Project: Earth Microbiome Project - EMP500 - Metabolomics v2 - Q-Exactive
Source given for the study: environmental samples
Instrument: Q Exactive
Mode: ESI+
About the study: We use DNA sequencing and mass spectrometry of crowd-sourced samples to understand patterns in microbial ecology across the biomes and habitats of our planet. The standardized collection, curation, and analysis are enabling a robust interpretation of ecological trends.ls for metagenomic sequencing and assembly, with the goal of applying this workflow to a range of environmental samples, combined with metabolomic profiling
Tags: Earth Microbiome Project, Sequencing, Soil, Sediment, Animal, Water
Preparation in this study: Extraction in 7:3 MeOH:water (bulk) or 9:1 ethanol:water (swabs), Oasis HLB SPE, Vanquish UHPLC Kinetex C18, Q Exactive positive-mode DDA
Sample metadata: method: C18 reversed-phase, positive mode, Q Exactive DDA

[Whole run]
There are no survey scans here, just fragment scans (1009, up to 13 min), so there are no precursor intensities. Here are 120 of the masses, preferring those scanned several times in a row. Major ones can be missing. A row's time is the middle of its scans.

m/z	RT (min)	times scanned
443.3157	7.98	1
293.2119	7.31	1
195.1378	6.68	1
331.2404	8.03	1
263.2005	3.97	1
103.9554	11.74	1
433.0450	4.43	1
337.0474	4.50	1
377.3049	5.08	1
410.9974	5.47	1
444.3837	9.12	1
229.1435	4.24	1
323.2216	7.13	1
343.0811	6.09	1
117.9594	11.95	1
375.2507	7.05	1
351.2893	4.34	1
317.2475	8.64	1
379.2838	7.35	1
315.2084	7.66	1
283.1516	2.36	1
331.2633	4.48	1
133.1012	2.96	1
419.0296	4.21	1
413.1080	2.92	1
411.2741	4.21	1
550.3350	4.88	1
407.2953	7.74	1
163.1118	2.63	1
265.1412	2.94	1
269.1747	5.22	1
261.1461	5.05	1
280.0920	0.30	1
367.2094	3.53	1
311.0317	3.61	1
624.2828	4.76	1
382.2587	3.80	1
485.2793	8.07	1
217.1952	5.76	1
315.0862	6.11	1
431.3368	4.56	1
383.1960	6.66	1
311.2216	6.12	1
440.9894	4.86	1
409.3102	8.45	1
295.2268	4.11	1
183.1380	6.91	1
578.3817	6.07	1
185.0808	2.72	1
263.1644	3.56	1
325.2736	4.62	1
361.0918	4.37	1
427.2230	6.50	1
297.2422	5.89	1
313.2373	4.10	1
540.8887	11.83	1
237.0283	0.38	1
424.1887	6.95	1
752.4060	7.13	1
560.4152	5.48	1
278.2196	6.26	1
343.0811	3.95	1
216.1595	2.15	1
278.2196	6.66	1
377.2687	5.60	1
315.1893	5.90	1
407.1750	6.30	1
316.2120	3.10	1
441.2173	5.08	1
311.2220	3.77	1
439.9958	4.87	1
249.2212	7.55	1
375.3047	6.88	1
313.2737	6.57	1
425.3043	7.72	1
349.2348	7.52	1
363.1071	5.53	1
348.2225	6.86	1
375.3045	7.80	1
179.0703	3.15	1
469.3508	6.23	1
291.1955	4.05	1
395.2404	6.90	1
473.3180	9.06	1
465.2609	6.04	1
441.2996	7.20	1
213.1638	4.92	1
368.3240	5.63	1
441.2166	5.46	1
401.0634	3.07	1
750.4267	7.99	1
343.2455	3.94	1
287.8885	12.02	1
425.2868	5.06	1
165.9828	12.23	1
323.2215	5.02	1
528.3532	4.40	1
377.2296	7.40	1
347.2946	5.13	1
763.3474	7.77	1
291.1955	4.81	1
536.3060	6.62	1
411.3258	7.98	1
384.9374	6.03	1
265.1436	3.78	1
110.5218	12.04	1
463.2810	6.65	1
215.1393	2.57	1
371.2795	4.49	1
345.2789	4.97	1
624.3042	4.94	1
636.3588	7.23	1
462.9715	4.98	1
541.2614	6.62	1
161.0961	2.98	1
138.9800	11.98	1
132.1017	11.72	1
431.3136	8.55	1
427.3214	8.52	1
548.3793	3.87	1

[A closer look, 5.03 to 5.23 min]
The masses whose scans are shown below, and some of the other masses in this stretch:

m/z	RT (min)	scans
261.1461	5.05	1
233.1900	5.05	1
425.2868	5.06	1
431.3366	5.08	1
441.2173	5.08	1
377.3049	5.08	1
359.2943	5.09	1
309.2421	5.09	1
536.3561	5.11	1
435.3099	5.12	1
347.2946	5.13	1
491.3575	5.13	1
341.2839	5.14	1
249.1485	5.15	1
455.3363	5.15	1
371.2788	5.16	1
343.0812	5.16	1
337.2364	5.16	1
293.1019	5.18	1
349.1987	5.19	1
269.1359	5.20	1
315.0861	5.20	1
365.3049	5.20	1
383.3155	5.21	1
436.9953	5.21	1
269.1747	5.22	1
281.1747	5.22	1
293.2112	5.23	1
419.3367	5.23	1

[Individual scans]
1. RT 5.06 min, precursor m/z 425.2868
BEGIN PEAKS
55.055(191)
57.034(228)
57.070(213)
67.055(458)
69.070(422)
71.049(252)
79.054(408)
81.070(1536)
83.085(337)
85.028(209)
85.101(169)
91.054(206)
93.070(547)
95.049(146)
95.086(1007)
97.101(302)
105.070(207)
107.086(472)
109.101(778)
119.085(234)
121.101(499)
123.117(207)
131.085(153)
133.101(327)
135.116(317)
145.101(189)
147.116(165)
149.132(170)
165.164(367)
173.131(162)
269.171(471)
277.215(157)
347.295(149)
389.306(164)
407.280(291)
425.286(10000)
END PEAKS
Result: By mass alone: 165.164 C12H21+, 149.132 C11H17+, 109.101 C8H13+, 107.086 C8H11+, 105.070 C8H9+, 97.101 C7H13+, 95.086 C7H11+, 95.049 C6H7O+, 93.070 C7H9+, 91.054 C7H7+, 85.101 C6H13+, 85.028 C4H5O2+, 83.085 C6H11+, 81.070 C6H9+, 79.054 C6H7+, 71.049 C4H7O+, 69.070 C5H9+, 67.055 C5H7+, 57.070 C4H9+, 57.034 C3H5O+, 55.055 C4H7+. No formula scored well. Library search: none.

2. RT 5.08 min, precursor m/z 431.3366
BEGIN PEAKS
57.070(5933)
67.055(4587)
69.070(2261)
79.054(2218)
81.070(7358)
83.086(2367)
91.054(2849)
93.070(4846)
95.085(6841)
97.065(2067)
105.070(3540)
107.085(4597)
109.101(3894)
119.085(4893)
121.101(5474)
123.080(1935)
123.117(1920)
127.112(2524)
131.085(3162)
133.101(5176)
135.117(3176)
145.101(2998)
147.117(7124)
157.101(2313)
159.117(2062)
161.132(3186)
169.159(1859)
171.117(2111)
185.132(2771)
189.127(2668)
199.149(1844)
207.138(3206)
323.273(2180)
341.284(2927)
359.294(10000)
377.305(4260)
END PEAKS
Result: Likely formula C24H46O6 ([M+H]+, ion C24H47O6+). Estimated probability 0.98.
Peak assignments: 57.070: C4H9+ | 67.055: C5H7+ | 69.070: C5H9+ | 79.054: C6H7+ | 81.070: C6H9+ | 83.086: C6H11+ | 91.054: C7H7+ | 93.070: C7H9+ | 95.085: C7H11+ | 97.065: C6H9O+ | 105.070: C8H9+ | 107.085: C8H11+ | 109.101: C8H13+ | 119.085: C9H11+ | 123.080: C8H11O+ | 127.112: C8H15O+ | 157.101: C12H13+ | 159.117: C12H15+ | 161.132: C12H17+ | 169.159: C11H21O+ | 171.117: C13H15+ | 185.132: C14H17+ | 189.127: C13H17O+ | 199.149: C15H19+ | 207.138: C13H19O2+ | 341.284: C24H37O+ | 359.294: C24H39O2+ | 377.305: C24H41O3+ loss of 3 H2O

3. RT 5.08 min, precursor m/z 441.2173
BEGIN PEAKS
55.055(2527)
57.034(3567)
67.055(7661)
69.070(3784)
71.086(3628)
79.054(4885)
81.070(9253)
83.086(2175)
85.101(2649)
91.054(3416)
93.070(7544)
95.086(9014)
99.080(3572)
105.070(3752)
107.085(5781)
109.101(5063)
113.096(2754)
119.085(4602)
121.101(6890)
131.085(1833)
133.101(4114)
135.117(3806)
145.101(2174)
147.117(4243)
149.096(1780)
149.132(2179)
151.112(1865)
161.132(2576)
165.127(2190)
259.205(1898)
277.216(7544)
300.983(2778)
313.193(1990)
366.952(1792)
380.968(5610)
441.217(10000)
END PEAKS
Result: By mass alone: 165.127 C11H17O+, 161.132 C12H17+, 151.112 C10H15O+, 149.132 C11H17+, 149.096 C10H13O+, 119.085 C9H11+, 113.096 C7H13O+, 109.101 C8H13+, 107.085 C8H11+, 105.070 C8H9+, 99.080 C6H11O+, 95.086 C7H11+, 93.070 C7H9+, 91.054 C7H7+, 85.101 C6H13+, 83.086 C6H11+, 81.070 C6H9+, 79.054 C6H7+, 71.086 C5H11+, 69.070 C5H9+, 67.055 C5H7+, 57.034 C3H5O+. Commonly read as 91.054 (benzyl or tropylium), though other structures fit. No formula scored well. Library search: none.

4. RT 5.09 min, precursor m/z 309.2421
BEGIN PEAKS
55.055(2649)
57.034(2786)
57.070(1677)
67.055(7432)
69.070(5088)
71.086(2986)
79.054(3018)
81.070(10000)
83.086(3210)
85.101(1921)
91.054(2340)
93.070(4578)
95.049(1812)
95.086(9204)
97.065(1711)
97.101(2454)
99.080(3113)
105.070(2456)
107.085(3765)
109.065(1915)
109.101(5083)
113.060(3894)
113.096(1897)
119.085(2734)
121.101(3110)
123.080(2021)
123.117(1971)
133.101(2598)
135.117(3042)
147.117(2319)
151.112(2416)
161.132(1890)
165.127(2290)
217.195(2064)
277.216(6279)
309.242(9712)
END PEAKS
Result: A weak lead: FA 18:3;O methyl ester, C19H32O3, [M+H]+. Estimated probability 0.62.
Peak assignments: 55.055: C4H7+ | 57.034: C3H5O+ | 57.070: C4H9+ | 67.055: C5H7+ | 69.070: C5H9+ | 71.086: C5H11+ | 79.054: C6H7+ | 81.070: C6H9+ | 83.086: C6H11+ | 85.101: C6H13+ | 91.054: C7H7+ | 93.070: C7H9+ | 95.049: C6H7O+ | 95.086: C7H11+ | 97.065: C6H9O+ | 97.101: C7H13+ | 99.080: C6H11O+ | 105.070: C8H9+ | 107.085: C8H11+ | 109.065: C7H9O+ | 109.101: C8H13+ | 113.060: C6H9O2+ | 113.096: C7H13O+ | 119.085: C9H11+ | 123.080: C8H11O+ | 151.112: C10H15O+ | 161.132: C12H17+ | 165.127: C11H17O+ | 217.195: C16H25+ loss of C3H8O3 | 277.216: C18H29O2+ loss of CH4O | 309.242: precursor

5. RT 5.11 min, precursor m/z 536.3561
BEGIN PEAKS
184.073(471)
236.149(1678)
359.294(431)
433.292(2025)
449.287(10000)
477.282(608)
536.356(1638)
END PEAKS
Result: Best ion formula, uncertain: C30H50NO7+. A better scan would help confirm this.

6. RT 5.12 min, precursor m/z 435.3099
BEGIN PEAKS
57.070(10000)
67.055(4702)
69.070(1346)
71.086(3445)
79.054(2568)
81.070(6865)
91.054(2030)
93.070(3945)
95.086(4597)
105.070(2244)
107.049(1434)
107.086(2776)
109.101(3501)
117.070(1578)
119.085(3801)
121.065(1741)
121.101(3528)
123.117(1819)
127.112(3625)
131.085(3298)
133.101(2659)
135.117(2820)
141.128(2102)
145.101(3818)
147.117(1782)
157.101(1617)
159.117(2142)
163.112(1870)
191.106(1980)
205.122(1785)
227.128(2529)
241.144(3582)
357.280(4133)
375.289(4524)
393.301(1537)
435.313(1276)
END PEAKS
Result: Best ion formula, uncertain: C26H43O5+. Estimated probability 0.80.
Peak assignments: 57.070: C4H9+ | 67.055: C5H7+ | 69.070: C5H9+ | 71.086: C5H11+ | 79.054: C6H7+ | 81.070: C6H9+ | 91.054: C7H7+ | 93.070: C7H9+ | 95.086: C7H11+ | 105.070: C8H9+ | 107.049: C7H7O+ | 107.086: C8H11+ | 109.101: C8H13+ | 117.070: C9H9+ | 119.085: C9H11+ | 121.065: C8H9O+ | 127.112: C8H15O+ | 141.128: C9H17O+ | 157.101: C12H13+ | 159.117: C12H15+ | 163.112: C11H15O+ | 191.106: C12H15O2+ | 205.122: C13H17O2+ | 227.128: C12H19O4+ | 241.144: C13H21O4+ | 357.280: C24H37O2+ loss of C2H6O3 | 375.289: C24H39O3+ loss of C2H4O2 | 393.301: C24H41O4+ loss of C2H2O | 435.313: precursor

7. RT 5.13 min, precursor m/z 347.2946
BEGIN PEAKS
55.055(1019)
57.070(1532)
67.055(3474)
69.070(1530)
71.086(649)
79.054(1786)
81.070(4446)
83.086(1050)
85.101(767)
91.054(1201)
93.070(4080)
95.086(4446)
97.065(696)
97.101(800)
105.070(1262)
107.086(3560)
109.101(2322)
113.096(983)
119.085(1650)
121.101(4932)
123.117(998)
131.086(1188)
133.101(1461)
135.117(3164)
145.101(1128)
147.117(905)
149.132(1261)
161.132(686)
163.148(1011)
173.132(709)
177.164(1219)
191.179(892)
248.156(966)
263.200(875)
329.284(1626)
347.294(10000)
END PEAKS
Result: Likely the lipid FA 23:4 (C23H38O2, [M+H]+). Estimated probability 0.70.
Peak assignments: 55.055: C4H7+ | 57.070: C4H9+ | 67.055: C5H7+ | 69.070: C5H9+ | 71.086: C5H11+ | 79.054: C6H7+ | 81.070: C6H9+ | 83.086: C6H11+ | 85.101: C6H13+ | 91.054: C7H7+ | 93.070: C7H9+ | 95.086: C7H11+ | 97.065: C6H9O+ | 97.101: C7H13+ | 105.070: C8H9+ | 107.086: C8H11+ | 109.101: C8H13+ | 113.096: C7H13O+ | 119.085: C9H11+ | 149.132: C11H17+ | 161.132: C12H17+ | 163.148: C12H19+ | 173.132: C13H17+ | 177.164: C13H21+ | 191.179: C14H23+ | 263.200: C17H27O2+ loss of C6H12 | 329.284: C23H37O+ loss of H2O | 347.294: precursor

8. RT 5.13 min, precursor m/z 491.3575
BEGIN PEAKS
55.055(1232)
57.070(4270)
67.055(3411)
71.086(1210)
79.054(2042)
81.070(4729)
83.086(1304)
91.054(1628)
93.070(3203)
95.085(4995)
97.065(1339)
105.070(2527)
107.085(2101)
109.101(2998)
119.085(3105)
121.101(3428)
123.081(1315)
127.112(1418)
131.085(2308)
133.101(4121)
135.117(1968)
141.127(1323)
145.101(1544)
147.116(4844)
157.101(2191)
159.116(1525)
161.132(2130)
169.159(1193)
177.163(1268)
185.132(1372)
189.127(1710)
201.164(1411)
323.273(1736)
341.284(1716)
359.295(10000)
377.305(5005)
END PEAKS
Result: Tentative formulas, best first: C26H51O8+, score 0.79. If right, neutral C26H50O8, [M+H]+. Under C26H51O8+: assigned product ions: 377.305 C24H41O3+, 359.295 C24H39O2+, 341.284 C24H37O+, 201.164 C15H21+, 189.127 C13H17O+, 185.132 C14H17+, 177.163 C13H21+, 169.159 C11H21O+, 161.132 C12H17+, 159.116 C12H15+, 157.101 C12H13+, 141.127 C9H17O+, 127.112 C8H15O+, 123.081 C8H11O+, 119.085 C9H11+, 109.101 C8H13+, 107.085 C8H11+, 105.070 C8H9+, 97.065 C6H9O+, 95.085 C7H11+, 93.070 C7H9+, 91.054 C7H7+, 83.086 C6H11+, 81.070 C6H9+, 79.054 C6H7+, 71.086 C5H11+, 67.055 C5H7+, 57.070 C4H9+, 55.055 C4H7+. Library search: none.

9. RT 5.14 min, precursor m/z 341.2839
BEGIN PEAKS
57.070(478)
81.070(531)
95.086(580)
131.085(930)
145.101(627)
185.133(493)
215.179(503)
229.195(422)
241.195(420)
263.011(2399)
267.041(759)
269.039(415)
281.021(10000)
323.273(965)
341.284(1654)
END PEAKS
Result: Composition C24H37O+; not identified further. A better scan would help confirm this. Much of the strong signal is not assigned to this ion.

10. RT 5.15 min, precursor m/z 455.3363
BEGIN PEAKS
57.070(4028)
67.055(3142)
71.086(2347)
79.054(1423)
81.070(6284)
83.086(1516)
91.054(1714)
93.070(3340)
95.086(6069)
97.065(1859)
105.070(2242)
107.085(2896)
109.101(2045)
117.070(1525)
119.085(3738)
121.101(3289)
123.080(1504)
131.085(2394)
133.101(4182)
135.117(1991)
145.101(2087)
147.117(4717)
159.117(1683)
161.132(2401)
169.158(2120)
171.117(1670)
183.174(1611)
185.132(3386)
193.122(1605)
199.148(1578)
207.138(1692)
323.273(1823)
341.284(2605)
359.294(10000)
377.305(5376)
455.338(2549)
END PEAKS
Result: Tentative formulas, best first: C26H47O6+, score 0.78. If right, neutral C26H46O6, [M+H]+. Under C26H47O6+: peaks explained: 377.305 C24H41O3+, 359.294 C24H39O2+, 341.284 C24H37O+, 323.273 C24H35+, 207.138 C13H19O2+, 199.148 C15H19+, 193.122 C12H17O2+, 185.132 C14H17+, 183.174 C12H23O+, 171.117 C13H15+, 169.158 C11H21O+, 161.132 C12H17+, 159.117 C12H15+, 123.080 C8H11O+, 119.085 C9H11+, 117.070 C9H9+, 109.101 C8H13+, 107.085 C8H11+, 105.070 C8H9+, 97.065 C6H9O+, 95.086 C7H11+, 93.070 C7H9+, 91.054 C7H7+, 83.086 C6H11+, 81.070 C6H9+, 79.054 C6H7+, 71.086 C5H11+, 67.055 C5H7+, 57.070 C4H9+. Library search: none. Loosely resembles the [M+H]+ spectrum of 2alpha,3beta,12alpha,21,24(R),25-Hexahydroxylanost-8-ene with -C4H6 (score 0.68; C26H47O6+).

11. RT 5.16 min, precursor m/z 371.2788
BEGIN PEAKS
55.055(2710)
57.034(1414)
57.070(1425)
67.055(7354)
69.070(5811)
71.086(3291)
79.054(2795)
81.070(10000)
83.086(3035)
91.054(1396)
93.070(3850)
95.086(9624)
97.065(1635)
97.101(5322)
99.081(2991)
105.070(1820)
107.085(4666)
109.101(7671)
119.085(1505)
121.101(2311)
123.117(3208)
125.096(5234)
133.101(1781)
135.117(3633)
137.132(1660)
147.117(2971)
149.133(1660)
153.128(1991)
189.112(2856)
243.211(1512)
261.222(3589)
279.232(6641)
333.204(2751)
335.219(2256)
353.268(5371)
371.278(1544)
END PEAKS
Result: Likely formula C21H38O5 ([M+H]+, ion C21H39O5+). Estimated probability 0.70.
Peak assignments: 55.055: C4H7+ | 57.034: C3H5O+ | 57.070: C4H9+ | 67.055: C5H7+ | 69.070: C5H9+ | 71.086: C5H11+ | 79.054: C6H7+ | 81.070: C6H9+ | 83.086: C6H11+ | 91.054: C7H7+ | 93.070: C7H9+ | 95.086: C7H11+ | 97.065: C6H9O+ | 97.101: C7H13+ | 99.081: C6H11O+ | 105.070: C8H9+ | 107.085: C8H11+ | 109.101: C8H13+ | 119.085: C9H11+ | 125.096: C8H13O+ | 137.132: C10H17+ | 149.133: C11H17+ | 153.128: C10H17O+ | 189.112: C9H17O4+ | 243.211: C18H27+ | 261.222: C18H29O+ | 279.232: C18H31O2+ loss of C3H8O3 | 353.268: C21H37O4+ loss of H2O | 371.278: precursor

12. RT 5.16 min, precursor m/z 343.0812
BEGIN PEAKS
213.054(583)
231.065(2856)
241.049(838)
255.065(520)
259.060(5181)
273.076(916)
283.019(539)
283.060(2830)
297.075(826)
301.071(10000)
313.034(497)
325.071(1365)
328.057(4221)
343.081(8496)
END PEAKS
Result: Likely formula C18H14O7 ([M+H]+, ion C18H15O7+). Estimated probability 0.97.
Structure candidates for C18H14O7 [M+H]+, most likely first: CC(=O)C1=C(O)C=C2Oc3c4c(c(C)c(O)c3C2(C)C1=O)OCC4=O: 0.08 | CC(=O)c1c(Cc2cc(O)cc(=O)o2)cc2cc(O)cc(O)c2c1O: 0.06 | O=C1CC(O)Cc2c1c(O)c1c(O)c3c(cc1c2O)OC1OC=CC31: 0.03 | something else: 0.83
Peak assignments: 213.054: C13H9O3+ | 231.065: C13H11O4+ | 241.049: C14H9O4+ | 255.065: C15H11O4+ loss of C3H4O3 | 259.060: C14H11O5+ loss of C4H4O2 | 273.076: C15H13O5+ loss of C3H2O2 | 283.060: C16H11O5+ loss of C2H4O2 | 297.075: C17H13O5+ loss of CH2O2 | 301.071: C16H13O6+ loss of C2H2O | 313.034: C16H9O7+ loss of C2H6 | 325.071: C18H13O6+ loss of H2O | 328.057: C17H12O7+• | 343.081: precursor

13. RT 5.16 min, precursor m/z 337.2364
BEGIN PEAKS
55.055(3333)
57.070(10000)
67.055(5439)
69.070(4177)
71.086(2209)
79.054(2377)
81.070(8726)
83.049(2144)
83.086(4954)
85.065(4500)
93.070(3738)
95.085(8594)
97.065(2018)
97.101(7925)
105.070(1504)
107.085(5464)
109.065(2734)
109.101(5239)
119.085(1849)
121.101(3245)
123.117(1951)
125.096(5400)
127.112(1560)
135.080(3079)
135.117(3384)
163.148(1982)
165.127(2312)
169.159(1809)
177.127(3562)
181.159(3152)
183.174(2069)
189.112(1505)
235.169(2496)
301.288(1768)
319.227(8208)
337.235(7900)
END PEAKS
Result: Likely formula C20H32O4 ([M+H]+, ion C20H33O4+). Estimated probability 0.73.
Peak assignments: 55.055: C4H7+ | 57.070: C4H9+ | 67.055: C5H7+ | 69.070: C5H9+ | 71.086: C5H11+ | 79.054: C6H7+ | 81.070: C6H9+ | 83.049: C5H7O+ | 83.086: C6H11+ | 85.065: C5H9O+ | 93.070: C7H9+ | 95.085: C7H11+ | 97.065: C6H9O+ | 97.101: C7H13+ | 105.070: C8H9+ | 107.085: C8H11+ | 109.065: C7H9O+ | 109.101: C8H13+ | 119.085: C9H11+ | 125.096: C8H13O+ | 127.112: C8H15O+ | 135.080: C9H11O+ | 163.148: C12H19+ | 165.127: C11H17O+ | 169.159: C11H21O+ | 177.127: C12H17O+ | 181.159: C12H21O+ | 183.174: C12H23O+ | 189.112: C9H17O4+ | 235.169: C15H23O2+ | 319.227: C20H31O3+ loss of H2O | 337.235: precursor

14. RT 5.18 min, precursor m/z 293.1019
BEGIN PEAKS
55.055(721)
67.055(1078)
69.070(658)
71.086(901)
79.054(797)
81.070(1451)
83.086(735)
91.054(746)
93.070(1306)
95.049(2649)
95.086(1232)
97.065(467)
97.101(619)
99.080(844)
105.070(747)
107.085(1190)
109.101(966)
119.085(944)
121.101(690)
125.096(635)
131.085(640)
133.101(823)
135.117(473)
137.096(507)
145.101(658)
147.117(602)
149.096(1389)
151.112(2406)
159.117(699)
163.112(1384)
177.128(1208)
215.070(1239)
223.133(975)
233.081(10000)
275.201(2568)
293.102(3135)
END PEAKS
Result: Best ion formula, uncertain: C15H17O6+. Estimated probability 0.87.
Peak assignments: 55.055: C4H7+ | 67.055: C5H7+ | 69.070: C5H9+ | 71.086: C5H11+ | 79.054: C6H7+ | 81.070: C6H9+ | 83.086: C6H11+ | 91.054: C7H7+ | 93.070: C7H9+ | 95.049: C6H7O+ | 95.086: C7H11+ | 97.065: C6H9O+ | 97.101: C7H13+ | 99.080: C6H11O+ | 105.070: C8H9+ | 107.085: C8H11+ | 109.101: C8H13+ | 119.085: C9H11+ | 125.096: C8H13O+ | 137.096: C9H13O+ | 149.096: C10H13O+ | 159.117: C12H15+ | 163.112: C11H15O+ | 177.128: C12H17O+ | 215.070: C13H11O3+ loss of C2H6O3 | 233.081: C13H13O4+ loss of C2H4O2 | 293.102: precursor

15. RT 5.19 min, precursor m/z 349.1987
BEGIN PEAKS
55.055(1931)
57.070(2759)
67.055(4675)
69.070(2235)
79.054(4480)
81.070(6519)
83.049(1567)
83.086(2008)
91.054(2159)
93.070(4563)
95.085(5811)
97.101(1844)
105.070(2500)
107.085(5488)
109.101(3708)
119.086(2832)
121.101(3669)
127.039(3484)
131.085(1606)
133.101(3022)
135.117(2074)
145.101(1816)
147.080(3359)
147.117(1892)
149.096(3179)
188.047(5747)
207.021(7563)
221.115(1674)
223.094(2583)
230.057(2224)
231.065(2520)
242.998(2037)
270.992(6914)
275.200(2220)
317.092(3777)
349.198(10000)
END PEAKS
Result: Best ion formula, uncertain: C18H30NaO5+. A better scan would help confirm this. Estimated probability 0.85.
Peak assignments: 55.055: C4H7+ | 57.070: C4H9+ | 67.055: C5H7+ | 69.070: C5H9+ | 79.054: C6H7+ | 81.070: C6H9+ | 83.049: C5H7O+ | 83.086: C6H11+ | 91.054: C7H7+ | 93.070: C7H9+ | 95.085: C7H11+ | 97.101: C7H13+ | 105.070: C8H9+ | 107.085: C8H11+ | 109.101: C8H13+ | 119.086: C9H11+ | 127.039: C6H7O3+ | 147.080: C10H11O+ | 149.096: C10H13O+ | 221.115: C11H18NaO3+ | 223.094: C10H16NaO4+ | 275.200: C18H27O2+ | 349.198: precursor

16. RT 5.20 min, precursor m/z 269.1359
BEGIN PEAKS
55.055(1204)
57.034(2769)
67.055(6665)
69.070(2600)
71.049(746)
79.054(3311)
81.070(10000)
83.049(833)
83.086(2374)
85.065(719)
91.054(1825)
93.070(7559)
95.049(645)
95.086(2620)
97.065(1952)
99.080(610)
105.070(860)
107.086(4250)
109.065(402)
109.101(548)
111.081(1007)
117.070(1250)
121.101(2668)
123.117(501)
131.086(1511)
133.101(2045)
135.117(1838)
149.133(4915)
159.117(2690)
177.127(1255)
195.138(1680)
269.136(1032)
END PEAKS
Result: Best ion formula, uncertain: C12H22NaO5+. The call may need more than this one scan. Estimated probability 0.73.
Peak assignments: 55.055: C4H7+ | 57.034: C3H5O+ | 67.055: C5H7+ | 69.070: C5H9+ | 71.049: C4H7O+ | 79.054: C6H7+ | 81.070: C6H9+ | 83.049: C5H7O+ | 83.086: C6H11+ | 85.065: C5H9O+ | 91.054: C7H7+ | 93.070: C7H9+ | 95.049: C6H7O+ | 95.086: C7H11+ | 97.065: C6H9O+ | 99.080: C6H11O+ | 105.070: C8H9+ | 107.086: C8H11+ | 109.065: C7H9O+ | 109.101: C8H13+ | 111.081: C7H11O+ | 117.070: C9H9+ | 149.133: C11H17+ | 177.127: C12H17O+ | 195.138: C12H19O2+ | 269.136: precursor

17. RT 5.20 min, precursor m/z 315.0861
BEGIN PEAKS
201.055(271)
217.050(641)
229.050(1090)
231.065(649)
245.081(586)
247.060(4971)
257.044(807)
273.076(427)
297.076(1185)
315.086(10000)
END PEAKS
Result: Composition C17H15O6+; not identified further. Estimated probability 1.00.
Peak assignments: 201.055: C12H9O3+ | 217.050: C12H9O4+ loss of C5H6O2 | 229.050: C13H9O4+ loss of C4H6O2 | 231.065: C13H11O4+ loss of C4H4O2 | 245.081: C14H13O4+ loss of C3H2O2 | 247.060: C13H11O5+ loss of C4H4O | 257.044: C14H9O5+ loss of C3H6O | 273.076: C15H13O5+ loss of C2H2O | 297.076: C17H13O5+ loss of H2O | 315.086: precursor

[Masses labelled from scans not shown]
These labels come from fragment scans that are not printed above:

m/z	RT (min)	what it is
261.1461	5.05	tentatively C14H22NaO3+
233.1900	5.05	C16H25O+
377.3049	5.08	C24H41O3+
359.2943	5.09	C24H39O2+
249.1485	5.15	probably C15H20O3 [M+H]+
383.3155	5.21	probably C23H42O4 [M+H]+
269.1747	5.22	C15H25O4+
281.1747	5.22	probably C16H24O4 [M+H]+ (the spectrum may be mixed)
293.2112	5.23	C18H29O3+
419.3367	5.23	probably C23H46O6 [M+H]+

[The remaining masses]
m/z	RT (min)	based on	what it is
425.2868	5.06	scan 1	unlabelled
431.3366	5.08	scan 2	probably C24H46O6 [M+H]+
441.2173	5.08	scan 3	unlabelled
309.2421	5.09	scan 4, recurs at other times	tentatively FA 18:3;O methyl ester, C19H32O3 [M+H]+ (perhaps background, or a peak's tail)
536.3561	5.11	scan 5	tentatively C30H50NO7+
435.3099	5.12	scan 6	tentatively C26H43O5+
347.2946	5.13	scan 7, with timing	likely FA 23:4, C23H38O2 [M+H]+, though it may just be [M+H-2H2O]+ of the molecule that gives 383.3155 (C23H42O4)
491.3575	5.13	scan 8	unlabelled
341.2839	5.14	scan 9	probably C24H37O+ (the spectrum may be mixed)
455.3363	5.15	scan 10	unlabelled
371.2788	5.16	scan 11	probably C21H38O5 [M+H]+
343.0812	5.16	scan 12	probably C18H14O7 [M+H]+
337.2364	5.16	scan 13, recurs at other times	probably C20H32O4 [M+H]+ (perhaps background, or a peak's tail)
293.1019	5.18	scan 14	tentatively C15H17O6+
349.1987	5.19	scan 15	tentatively C18H30NaO5+
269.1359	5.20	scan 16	tentatively C12H22NaO5+
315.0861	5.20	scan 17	C17H15O6+
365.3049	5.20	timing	probably [M+H-H2O]+ of the molecule that gives 383.3155 (C23H42O4)
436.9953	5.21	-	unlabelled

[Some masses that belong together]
- At 5.21 min, 2 masses probably come from one molecule, C23H42O4: 383.3155 [M+H]+ and 365.3049 [M+H-H2O]+.